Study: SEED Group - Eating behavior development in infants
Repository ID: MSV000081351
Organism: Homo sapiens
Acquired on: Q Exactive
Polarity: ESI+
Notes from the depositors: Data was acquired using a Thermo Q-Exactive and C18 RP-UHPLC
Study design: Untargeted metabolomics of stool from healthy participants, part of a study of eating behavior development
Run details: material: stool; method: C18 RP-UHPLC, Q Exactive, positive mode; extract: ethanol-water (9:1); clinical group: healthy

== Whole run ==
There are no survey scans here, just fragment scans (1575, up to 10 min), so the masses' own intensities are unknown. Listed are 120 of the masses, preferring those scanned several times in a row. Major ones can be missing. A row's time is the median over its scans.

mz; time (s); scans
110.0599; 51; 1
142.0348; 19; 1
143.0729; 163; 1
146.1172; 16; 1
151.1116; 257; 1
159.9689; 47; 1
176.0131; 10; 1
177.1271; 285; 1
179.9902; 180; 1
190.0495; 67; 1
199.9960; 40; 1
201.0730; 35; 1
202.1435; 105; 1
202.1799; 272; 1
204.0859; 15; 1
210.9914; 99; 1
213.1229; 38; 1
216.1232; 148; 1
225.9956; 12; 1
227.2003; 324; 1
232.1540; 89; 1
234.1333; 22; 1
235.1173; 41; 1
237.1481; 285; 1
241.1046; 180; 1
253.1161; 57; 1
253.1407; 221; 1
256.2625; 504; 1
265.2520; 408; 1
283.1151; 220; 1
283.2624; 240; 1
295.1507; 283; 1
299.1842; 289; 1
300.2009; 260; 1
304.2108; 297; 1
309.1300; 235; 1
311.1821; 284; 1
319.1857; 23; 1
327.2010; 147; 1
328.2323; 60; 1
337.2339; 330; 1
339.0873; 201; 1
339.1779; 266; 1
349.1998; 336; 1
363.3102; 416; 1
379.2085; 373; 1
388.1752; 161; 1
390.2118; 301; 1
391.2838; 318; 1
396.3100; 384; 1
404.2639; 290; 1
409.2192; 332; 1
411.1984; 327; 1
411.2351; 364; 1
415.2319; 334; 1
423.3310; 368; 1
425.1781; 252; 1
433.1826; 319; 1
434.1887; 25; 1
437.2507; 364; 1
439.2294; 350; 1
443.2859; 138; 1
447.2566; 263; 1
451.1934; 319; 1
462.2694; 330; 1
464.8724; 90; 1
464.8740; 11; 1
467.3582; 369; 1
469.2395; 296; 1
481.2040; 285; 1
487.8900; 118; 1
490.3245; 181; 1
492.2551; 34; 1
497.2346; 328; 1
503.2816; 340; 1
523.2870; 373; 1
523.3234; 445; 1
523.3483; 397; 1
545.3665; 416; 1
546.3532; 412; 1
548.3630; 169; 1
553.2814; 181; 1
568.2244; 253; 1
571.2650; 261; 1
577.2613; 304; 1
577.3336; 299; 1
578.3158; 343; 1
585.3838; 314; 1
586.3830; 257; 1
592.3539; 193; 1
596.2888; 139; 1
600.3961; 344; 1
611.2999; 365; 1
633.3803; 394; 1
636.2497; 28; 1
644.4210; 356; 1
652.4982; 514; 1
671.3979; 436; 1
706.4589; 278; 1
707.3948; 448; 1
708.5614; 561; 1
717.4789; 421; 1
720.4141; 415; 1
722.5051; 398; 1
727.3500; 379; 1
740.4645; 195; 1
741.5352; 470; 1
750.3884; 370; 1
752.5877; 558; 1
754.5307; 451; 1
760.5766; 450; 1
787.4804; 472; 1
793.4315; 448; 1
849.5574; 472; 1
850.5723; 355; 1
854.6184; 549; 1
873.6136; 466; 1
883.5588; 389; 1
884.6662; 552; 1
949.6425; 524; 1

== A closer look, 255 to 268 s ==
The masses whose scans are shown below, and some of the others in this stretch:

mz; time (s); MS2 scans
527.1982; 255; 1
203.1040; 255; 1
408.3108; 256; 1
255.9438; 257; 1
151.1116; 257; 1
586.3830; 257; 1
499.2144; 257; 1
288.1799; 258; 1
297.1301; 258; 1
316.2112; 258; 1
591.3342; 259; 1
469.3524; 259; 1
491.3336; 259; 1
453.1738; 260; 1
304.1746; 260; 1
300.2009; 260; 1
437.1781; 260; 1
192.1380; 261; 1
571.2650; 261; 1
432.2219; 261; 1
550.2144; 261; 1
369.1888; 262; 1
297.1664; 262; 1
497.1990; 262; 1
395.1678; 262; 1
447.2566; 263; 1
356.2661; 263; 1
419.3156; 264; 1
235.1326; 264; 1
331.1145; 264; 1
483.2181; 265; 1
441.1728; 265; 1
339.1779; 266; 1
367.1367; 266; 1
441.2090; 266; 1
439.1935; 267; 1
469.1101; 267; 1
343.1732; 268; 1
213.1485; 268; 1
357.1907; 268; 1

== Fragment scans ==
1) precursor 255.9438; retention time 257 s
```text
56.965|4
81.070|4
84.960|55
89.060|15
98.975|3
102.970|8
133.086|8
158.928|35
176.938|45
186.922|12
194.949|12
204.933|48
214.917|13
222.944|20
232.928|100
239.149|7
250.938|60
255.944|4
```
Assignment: Likely inorganic or metal-containing ion. (p = 0.80)

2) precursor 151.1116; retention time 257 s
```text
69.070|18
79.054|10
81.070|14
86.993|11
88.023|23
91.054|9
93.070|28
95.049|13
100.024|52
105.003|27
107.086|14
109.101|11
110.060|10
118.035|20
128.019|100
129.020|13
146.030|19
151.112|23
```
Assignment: Ion formula C10H15O+; adduct and structure open. Some main peaks are unassigned, so the spectrum may be mixed.

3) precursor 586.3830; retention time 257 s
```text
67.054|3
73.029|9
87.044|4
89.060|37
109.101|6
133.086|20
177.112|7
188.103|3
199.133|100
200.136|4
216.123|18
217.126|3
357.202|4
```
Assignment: Low-mass fragments fit 109.101 C8H13+, 89.060 C4H9O2+, 73.029 C3H5O2+. No confident formula. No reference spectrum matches.

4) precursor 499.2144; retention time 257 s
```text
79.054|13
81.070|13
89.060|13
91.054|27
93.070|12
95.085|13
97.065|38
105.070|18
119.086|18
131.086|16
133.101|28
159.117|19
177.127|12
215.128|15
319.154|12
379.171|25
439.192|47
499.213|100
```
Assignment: Low-mass fragments fit 159.117 C12H15+, 131.086 C10H11+, 119.086 C9H11+, 105.070 C8H9+, 97.065 C6H9O+, 95.085 C7H11+, 93.070 C7H9+, 91.054 C7H7+, 89.060 C4H9O2+, 81.070 C6H9+, 79.054 C6H7+. Candidate ion formulas, none certain: C28H35O6S+, score 0.22; C22H36NaO11+, score 0.18. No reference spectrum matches.

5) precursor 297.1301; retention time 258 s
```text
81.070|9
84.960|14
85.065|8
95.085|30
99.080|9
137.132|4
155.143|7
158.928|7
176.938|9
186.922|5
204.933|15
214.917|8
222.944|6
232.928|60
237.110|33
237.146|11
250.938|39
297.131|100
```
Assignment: Likely formula C13H22O6 ([M+Na]+, ion C13H22NaO6+).

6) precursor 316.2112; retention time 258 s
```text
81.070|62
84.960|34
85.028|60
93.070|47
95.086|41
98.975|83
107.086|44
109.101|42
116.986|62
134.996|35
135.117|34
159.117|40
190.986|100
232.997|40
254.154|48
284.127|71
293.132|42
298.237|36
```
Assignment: Tentative composition C16H30NO5+. This scan alone may not settle the call.

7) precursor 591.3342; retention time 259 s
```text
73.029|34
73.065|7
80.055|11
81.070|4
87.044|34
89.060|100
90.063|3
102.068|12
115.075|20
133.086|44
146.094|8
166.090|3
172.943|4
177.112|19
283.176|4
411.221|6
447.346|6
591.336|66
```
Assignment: Tentative composition C27H52NaO12+. Another ion of the same compound would help confirm this. (p = 0.75).
Peak assignments:
591.336 C27H52NaO12+ (precursor)
411.221 C18H35O10+
177.112 C8H17O4+
115.075 C6H11O2+
89.060 C4H9O2+
87.044 C4H7O2+
73.065 C4H9O+
73.029 C3H5O2+

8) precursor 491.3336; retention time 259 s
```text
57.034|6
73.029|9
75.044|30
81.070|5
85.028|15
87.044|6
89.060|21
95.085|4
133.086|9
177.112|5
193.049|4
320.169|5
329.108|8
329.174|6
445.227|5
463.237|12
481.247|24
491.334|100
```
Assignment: Likely formula C27H48O6 ([M+Na]+, ion C27H48NaO6+). This scan alone may not settle the call. (p = 0.83).
Peak assignments:
491.334 C27H48NaO6+ (precursor)
193.049 C10H9O4+
95.085 C7H11+
87.044 C4H7O2+
85.028 C4H5O2+
81.070 C6H9+
75.044 C3H7O2+
73.029 C3H5O2+
57.034 C3H5O+

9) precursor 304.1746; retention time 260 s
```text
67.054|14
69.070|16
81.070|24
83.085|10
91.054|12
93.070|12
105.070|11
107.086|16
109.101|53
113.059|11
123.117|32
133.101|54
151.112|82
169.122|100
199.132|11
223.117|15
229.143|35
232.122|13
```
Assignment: Likely formula C14H22O6 ([M+NH4]+, ion C14H26NO6+). (p = 0.89).
Peak assignments:
229.143 C12H21O4+ loss of C2H5NO2
223.117 C9H19O6+ loss of C5H7N
199.132 C11H19O3+
169.122 C10H17O2+
151.112 C10H15O+
123.117 C9H15+
113.059 C6H9O2+
109.101 C8H13+
107.086 C8H11+
105.070 C8H9+
93.070 C7H9+
91.054 C7H7+
83.085 C6H11+
81.070 C6H9+
69.070 C5H9+
67.054 C5H7+

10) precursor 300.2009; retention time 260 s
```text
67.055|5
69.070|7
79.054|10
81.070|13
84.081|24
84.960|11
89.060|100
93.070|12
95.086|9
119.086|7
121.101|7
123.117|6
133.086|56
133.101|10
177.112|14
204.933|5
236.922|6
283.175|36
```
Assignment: Tentative composition C12H30NO7+. (p = 0.86).
Peak assignments:
283.175 C12H27O7+ loss of NH3
123.117 C9H15+
121.101 C9H13+
119.086 C9H11+
95.086 C7H11+
93.070 C7H9+
89.060 C4H9O2+
81.070 C6H9+
79.054 C6H7+
69.070 C5H9+
67.055 C5H7+

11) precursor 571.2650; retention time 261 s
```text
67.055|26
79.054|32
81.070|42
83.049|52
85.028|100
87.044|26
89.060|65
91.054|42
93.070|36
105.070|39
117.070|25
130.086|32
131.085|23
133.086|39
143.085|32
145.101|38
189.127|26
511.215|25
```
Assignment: Low-mass fragments fit 145.101 C11H13+, 143.085 C11H11+, 131.085 C10H11+, 130.086 C6H12NO2+, 117.070 C9H9+, 105.070 C8H9+, 93.070 C7H9+, 91.054 C7H7+, 89.060 C4H9O2+, 87.044 C4H7O2+, 85.028 C4H5O2+, 83.049 C5H7O+, 81.070 C6H9+, 79.054 C6H7+, 67.055 C5H7+. Candidate ion formulas, none certain: C30H39N2O9+, score 0.13. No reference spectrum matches.

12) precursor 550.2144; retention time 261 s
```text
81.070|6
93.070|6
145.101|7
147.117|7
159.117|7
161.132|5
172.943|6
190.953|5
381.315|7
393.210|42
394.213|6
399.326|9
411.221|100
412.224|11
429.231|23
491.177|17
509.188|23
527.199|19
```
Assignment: Low-mass fragments fit 161.132 C12H17+, 159.117 C12H15+, 147.117 C11H15+, 145.101 C11H13+, 93.070 C7H9+, 81.070 C6H9+. No confident formula. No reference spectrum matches.

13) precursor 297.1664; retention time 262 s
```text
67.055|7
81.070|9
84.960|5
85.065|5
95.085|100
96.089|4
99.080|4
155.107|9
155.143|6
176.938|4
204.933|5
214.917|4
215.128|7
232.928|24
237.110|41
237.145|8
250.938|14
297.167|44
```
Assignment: Likely formula C14H26O5 ([M+Na]+, ion C14H26NaO5+). (p = 0.81).
Peak assignments:
297.167 C14H26NaO5+ (precursor)
237.145 C12H22NaO3+ loss of C2H4O2
237.110 C11H18NaO4+ loss of C3H8O
215.128 C11H19O4+ loss of C3H7NaO
155.143 C10H19O+
155.107 C9H15O2+
99.080 C6H11O+
95.085 C7H11+
85.065 C5H9O+
81.070 C6H9+
67.055 C5H7+

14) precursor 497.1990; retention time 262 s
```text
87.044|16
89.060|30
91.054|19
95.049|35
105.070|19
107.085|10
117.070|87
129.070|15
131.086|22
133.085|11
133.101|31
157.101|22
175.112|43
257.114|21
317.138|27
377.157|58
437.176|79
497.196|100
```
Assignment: Low-mass fragments fit 157.101 C12H13+, 131.086 C10H11+, 129.070 C10H9+, 117.070 C9H9+, 107.085 C8H11+, 105.070 C8H9+, 95.049 C6H7O+, 91.054 C7H7+, 89.060 C4H9O2+, 87.044 C4H7O2+. Candidate ion formulas, none certain: C28H33O6S+, score 0.32. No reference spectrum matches.

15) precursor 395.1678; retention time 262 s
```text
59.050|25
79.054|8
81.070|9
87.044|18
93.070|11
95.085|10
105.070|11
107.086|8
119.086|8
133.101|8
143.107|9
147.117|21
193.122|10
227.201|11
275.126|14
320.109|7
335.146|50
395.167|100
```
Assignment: Tentative composition C18H28NaO8+. (p = 0.59).
Peak assignments:
395.167 C18H28NaO8+ (precursor)
335.146 C16H24NaO6+ loss of C2H4O2
275.126 C14H20NaO4+
227.201 C14H27O2+
193.122 C12H17O2+
147.117 C11H15+
143.107 C8H15O2+
119.086 C9H11+
107.086 C8H11+
105.070 C8H9+
95.085 C7H11+
93.070 C7H9+
87.044 C4H7O2+
81.070 C6H9+
79.054 C6H7+
59.050 C3H7O+

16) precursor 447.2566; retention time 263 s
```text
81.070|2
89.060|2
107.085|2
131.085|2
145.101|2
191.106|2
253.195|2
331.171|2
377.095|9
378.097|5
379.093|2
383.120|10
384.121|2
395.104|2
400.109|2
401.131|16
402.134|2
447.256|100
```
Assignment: Tentative composition C20H40NaO9+. Another ion of the same compound would help confirm this.

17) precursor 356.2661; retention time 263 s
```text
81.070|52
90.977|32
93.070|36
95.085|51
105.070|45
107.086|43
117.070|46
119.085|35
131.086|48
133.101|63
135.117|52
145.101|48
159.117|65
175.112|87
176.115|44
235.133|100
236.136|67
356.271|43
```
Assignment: Low-mass fragments fit 159.117 C12H15+, 145.101 C11H13+, 135.117 C10H15+, 131.086 C10H11+, 119.085 C9H11+, 117.070 C9H9+, 107.086 C8H11+, 105.070 C8H9+, 95.085 C7H11+, 93.070 C7H9+, 81.070 C6H9+. No confident formula. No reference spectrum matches.

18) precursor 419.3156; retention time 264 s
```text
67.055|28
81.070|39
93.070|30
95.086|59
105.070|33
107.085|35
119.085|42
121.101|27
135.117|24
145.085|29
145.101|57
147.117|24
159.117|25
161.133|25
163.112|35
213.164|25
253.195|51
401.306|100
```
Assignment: Level 3: related to the [M+H-H2O]+ ion of cholic acid, CC(CCC(=O)O)C1CCC2C3C(O)CC4CC(O)CCC4(C)C3CC(O)C12C, with +C2H4 (+28.0313 Da). 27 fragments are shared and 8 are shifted. That gives C26H43O4+. Treat the relationship as a lead only.
Peak assignments:
401.306 C26H41O3+ loss of H2O
213.164 C16H21+
161.133 C12H17+
159.117 C12H15+
147.117 C11H15+
145.101 C11H13+
135.117 C10H15+
121.101 C9H13+
119.085 C9H11+
107.085 C8H11+
105.070 C8H9+
95.086 C7H11+
93.070 C7H9+
81.070 C6H9+
67.055 C5H7+

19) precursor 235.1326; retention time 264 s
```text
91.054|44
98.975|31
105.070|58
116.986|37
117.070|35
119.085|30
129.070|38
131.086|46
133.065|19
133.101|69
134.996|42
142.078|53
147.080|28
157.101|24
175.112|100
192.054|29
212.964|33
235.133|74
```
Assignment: Ion formula C14H19O3+; adduct and structure open. (p = 0.99).
Peak assignments:
235.133 C14H19O3+ (precursor)
175.112 C12H15O+ loss of C2H4O2
157.101 C12H13+ loss of C2H6O3
147.080 C10H11O+ loss of C4H8O2
142.078 C11H10+•
133.065 C9H9O+
131.086 C10H11+
129.070 C10H9+
119.085 C9H11+
117.070 C9H9+
105.070 C8H9+
91.054 C7H7+

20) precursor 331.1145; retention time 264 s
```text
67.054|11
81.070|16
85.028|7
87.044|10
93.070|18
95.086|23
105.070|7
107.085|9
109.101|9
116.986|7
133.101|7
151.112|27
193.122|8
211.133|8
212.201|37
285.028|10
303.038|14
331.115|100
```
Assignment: Tentative composition C16H20NaO6+. This scan alone may not settle the call. (p = 0.84).
Peak assignments:
331.115 C16H20NaO6+ (precursor)
211.133 C12H19O3+
193.122 C12H17O2+
151.112 C10H15O+
109.101 C8H13+
107.085 C8H11+
105.070 C8H9+
95.086 C7H11+
93.070 C7H9+
87.044 C4H7O2+
85.028 C4H5O2+
81.070 C6H9+
67.054 C5H7+

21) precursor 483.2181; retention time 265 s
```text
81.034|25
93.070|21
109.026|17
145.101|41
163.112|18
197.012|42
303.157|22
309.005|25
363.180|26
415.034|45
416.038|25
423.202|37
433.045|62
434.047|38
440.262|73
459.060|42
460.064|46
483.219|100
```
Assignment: Tentative composition C22H36NaO10+. This scan alone may not settle the call. (p = 0.57).
Peak assignments:
483.219 C22H36NaO10+ (precursor)
423.202 C22H31O8+
363.180 C20H27O6+
303.157 C16H24NaO4+
163.112 C11H15O+
145.101 C11H13+
109.026 C4H6NaO2+
93.070 C7H9+
81.034 C5H5O+

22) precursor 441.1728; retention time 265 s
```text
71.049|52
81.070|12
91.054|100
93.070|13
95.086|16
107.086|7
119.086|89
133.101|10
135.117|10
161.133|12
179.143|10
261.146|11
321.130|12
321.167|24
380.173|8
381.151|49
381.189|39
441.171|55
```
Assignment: Tentative composition C19H30NaO10+. This spectrum alone may not be enough to confirm it. (p = 0.51).
Peak assignments:
441.171 C19H30NaO10+ (precursor)
381.151 C17H26NaO8+ loss of C2H4O2
321.167 C16H26NaO5+
321.130 C15H22NaO6+
261.146 C14H22NaO3+
179.143 C12H19O+
161.133 C12H17+
135.117 C10H15+
119.086 C9H11+
107.086 C8H11+
95.086 C7H11+
93.070 C7H9+
91.054 C7H7+
81.070 C6H9+
71.049 C4H7O+

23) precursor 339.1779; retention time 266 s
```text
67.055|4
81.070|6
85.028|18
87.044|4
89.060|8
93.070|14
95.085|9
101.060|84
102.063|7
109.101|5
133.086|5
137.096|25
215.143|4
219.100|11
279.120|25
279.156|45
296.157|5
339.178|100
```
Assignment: Tentative composition C16H28NaO6+. (p = 0.61).
Peak assignments:
339.178 C16H28NaO6+ (precursor)
279.156 C14H24NaO4+ loss of C2H4O2
279.120 C13H20NaO5+ loss of C3H8O
219.100 C11H16NaO3+
215.143 C15H19O+
137.096 C9H13O+
109.101 C8H13+
101.060 C5H9O2+
95.085 C7H11+
93.070 C7H9+
89.060 C4H9O2+
87.044 C4H7O2+
85.028 C4H5O2+
81.070 C6H9+
67.055 C5H7+

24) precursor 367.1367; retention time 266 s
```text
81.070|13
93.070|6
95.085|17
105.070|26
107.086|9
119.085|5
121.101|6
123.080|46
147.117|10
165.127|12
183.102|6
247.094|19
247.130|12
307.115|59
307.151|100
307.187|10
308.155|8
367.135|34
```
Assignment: Likely formula C16H24O8 ([M+Na]+, ion C16H24NaO8+). (p = 0.87).
Chance of each structure for C16H24O8 [M+Na]+:
CC(=O)OC1C(C)C(C)C(OC(C)=O)C(OC(C)=O)C1OC(C)=O (0.20)
[(2R,3S)-2,3,5-triacetyloxyoct-7-enyl] acetate, C=CCC(CC(OC(C)=O)C(COC(C)=O)OC(C)=O)OC(C)=O (0.05)
(2,3,4-triacetyloxy-5-methylcyclohexyl)methyl acetate, CC(=O)OCC1CC(C)C(OC(C)=O)C(OC(C)=O)C1OC(C)=O (0.03)
other (0.72)
Peak assignments:
367.135 C16H24NaO8+ (precursor)
307.115 C14H20NaO6+ loss of C2H4O2
247.130 C13H20NaO3+
247.094 C12H16NaO4+
183.102 C10H15O3+
165.127 C11H17O+
147.117 C11H15+
123.080 C8H11O+
121.101 C9H13+
119.085 C9H11+
107.086 C8H11+
105.070 C8H9+
95.085 C7H11+
93.070 C7H9+
81.070 C6H9+

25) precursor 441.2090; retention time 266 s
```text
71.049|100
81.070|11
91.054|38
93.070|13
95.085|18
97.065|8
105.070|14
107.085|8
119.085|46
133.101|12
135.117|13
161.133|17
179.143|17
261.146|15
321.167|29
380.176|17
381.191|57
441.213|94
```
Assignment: Losses from the precursor: C6H12O6 to 261.146. Low-mass fragments fit 161.133 C12H17+, 135.117 C10H15+, 119.085 C9H11+, 107.085 C8H11+, 105.070 C8H9+, 97.065 C6H9O+, 95.085 C7H11+, 93.070 C7H9+, 91.054 C7H7+, 81.070 C6H9+, 71.049 C4H7O+. Candidate ion formulas, none certain: C20H34NaO9+, score 0.35. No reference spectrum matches.

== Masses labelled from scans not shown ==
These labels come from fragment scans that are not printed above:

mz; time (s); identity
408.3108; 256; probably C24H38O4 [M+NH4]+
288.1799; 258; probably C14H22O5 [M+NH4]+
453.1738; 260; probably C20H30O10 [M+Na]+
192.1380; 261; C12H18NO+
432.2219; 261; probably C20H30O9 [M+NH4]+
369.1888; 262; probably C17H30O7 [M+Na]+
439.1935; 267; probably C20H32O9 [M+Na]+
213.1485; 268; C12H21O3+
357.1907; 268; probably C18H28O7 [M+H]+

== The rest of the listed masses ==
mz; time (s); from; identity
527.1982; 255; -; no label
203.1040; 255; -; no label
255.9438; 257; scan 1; probably an inorganic or metal-containing ion
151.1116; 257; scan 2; probably C10H15O+ (the spectrum may be mixed)
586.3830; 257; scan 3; no label
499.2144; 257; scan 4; no label
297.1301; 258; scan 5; probably C13H22O6 [M+Na]+
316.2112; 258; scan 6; tentatively C16H30NO5+
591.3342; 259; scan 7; tentatively C27H52NaO12+
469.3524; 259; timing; probably [M+H]+ of the molecule that gives 491.3336 (C27H48O6)
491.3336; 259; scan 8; probably C27H48O6 [M+Na]+
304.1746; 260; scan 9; probably C14H22O6 [M+NH4]+
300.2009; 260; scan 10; tentatively C12H30NO7+
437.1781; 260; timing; probably [M+Na]+ of the molecule that gives 432.2219 (C20H30O9)
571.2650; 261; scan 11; no label
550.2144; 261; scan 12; no label
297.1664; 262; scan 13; probably C14H26O5 [M+Na]+
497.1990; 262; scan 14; no label
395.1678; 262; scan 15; tentatively C18H28NaO8+
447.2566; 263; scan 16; tentatively C20H40NaO9+
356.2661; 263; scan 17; no label
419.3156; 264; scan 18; C26H43O4+
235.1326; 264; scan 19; C14H19O3+
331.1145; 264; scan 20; tentatively C16H20NaO6+
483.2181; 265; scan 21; tentatively C22H36NaO10+
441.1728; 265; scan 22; tentatively C19H30NaO10+
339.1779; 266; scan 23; tentatively C16H28NaO6+
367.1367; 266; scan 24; probably C16H24O8 [M+Na]+
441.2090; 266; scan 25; no label
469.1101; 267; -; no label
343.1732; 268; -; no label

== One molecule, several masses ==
- At 259 s, 2 masses probably come from one molecule, C27H48O6: 491.3336 [M+Na]+ and 469.3524 [M+H]+.
- At 261 s, 2 masses probably come from one molecule, C20H30O9: 432.2219 [M+NH4]+ and 437.1781 [M+Na]+.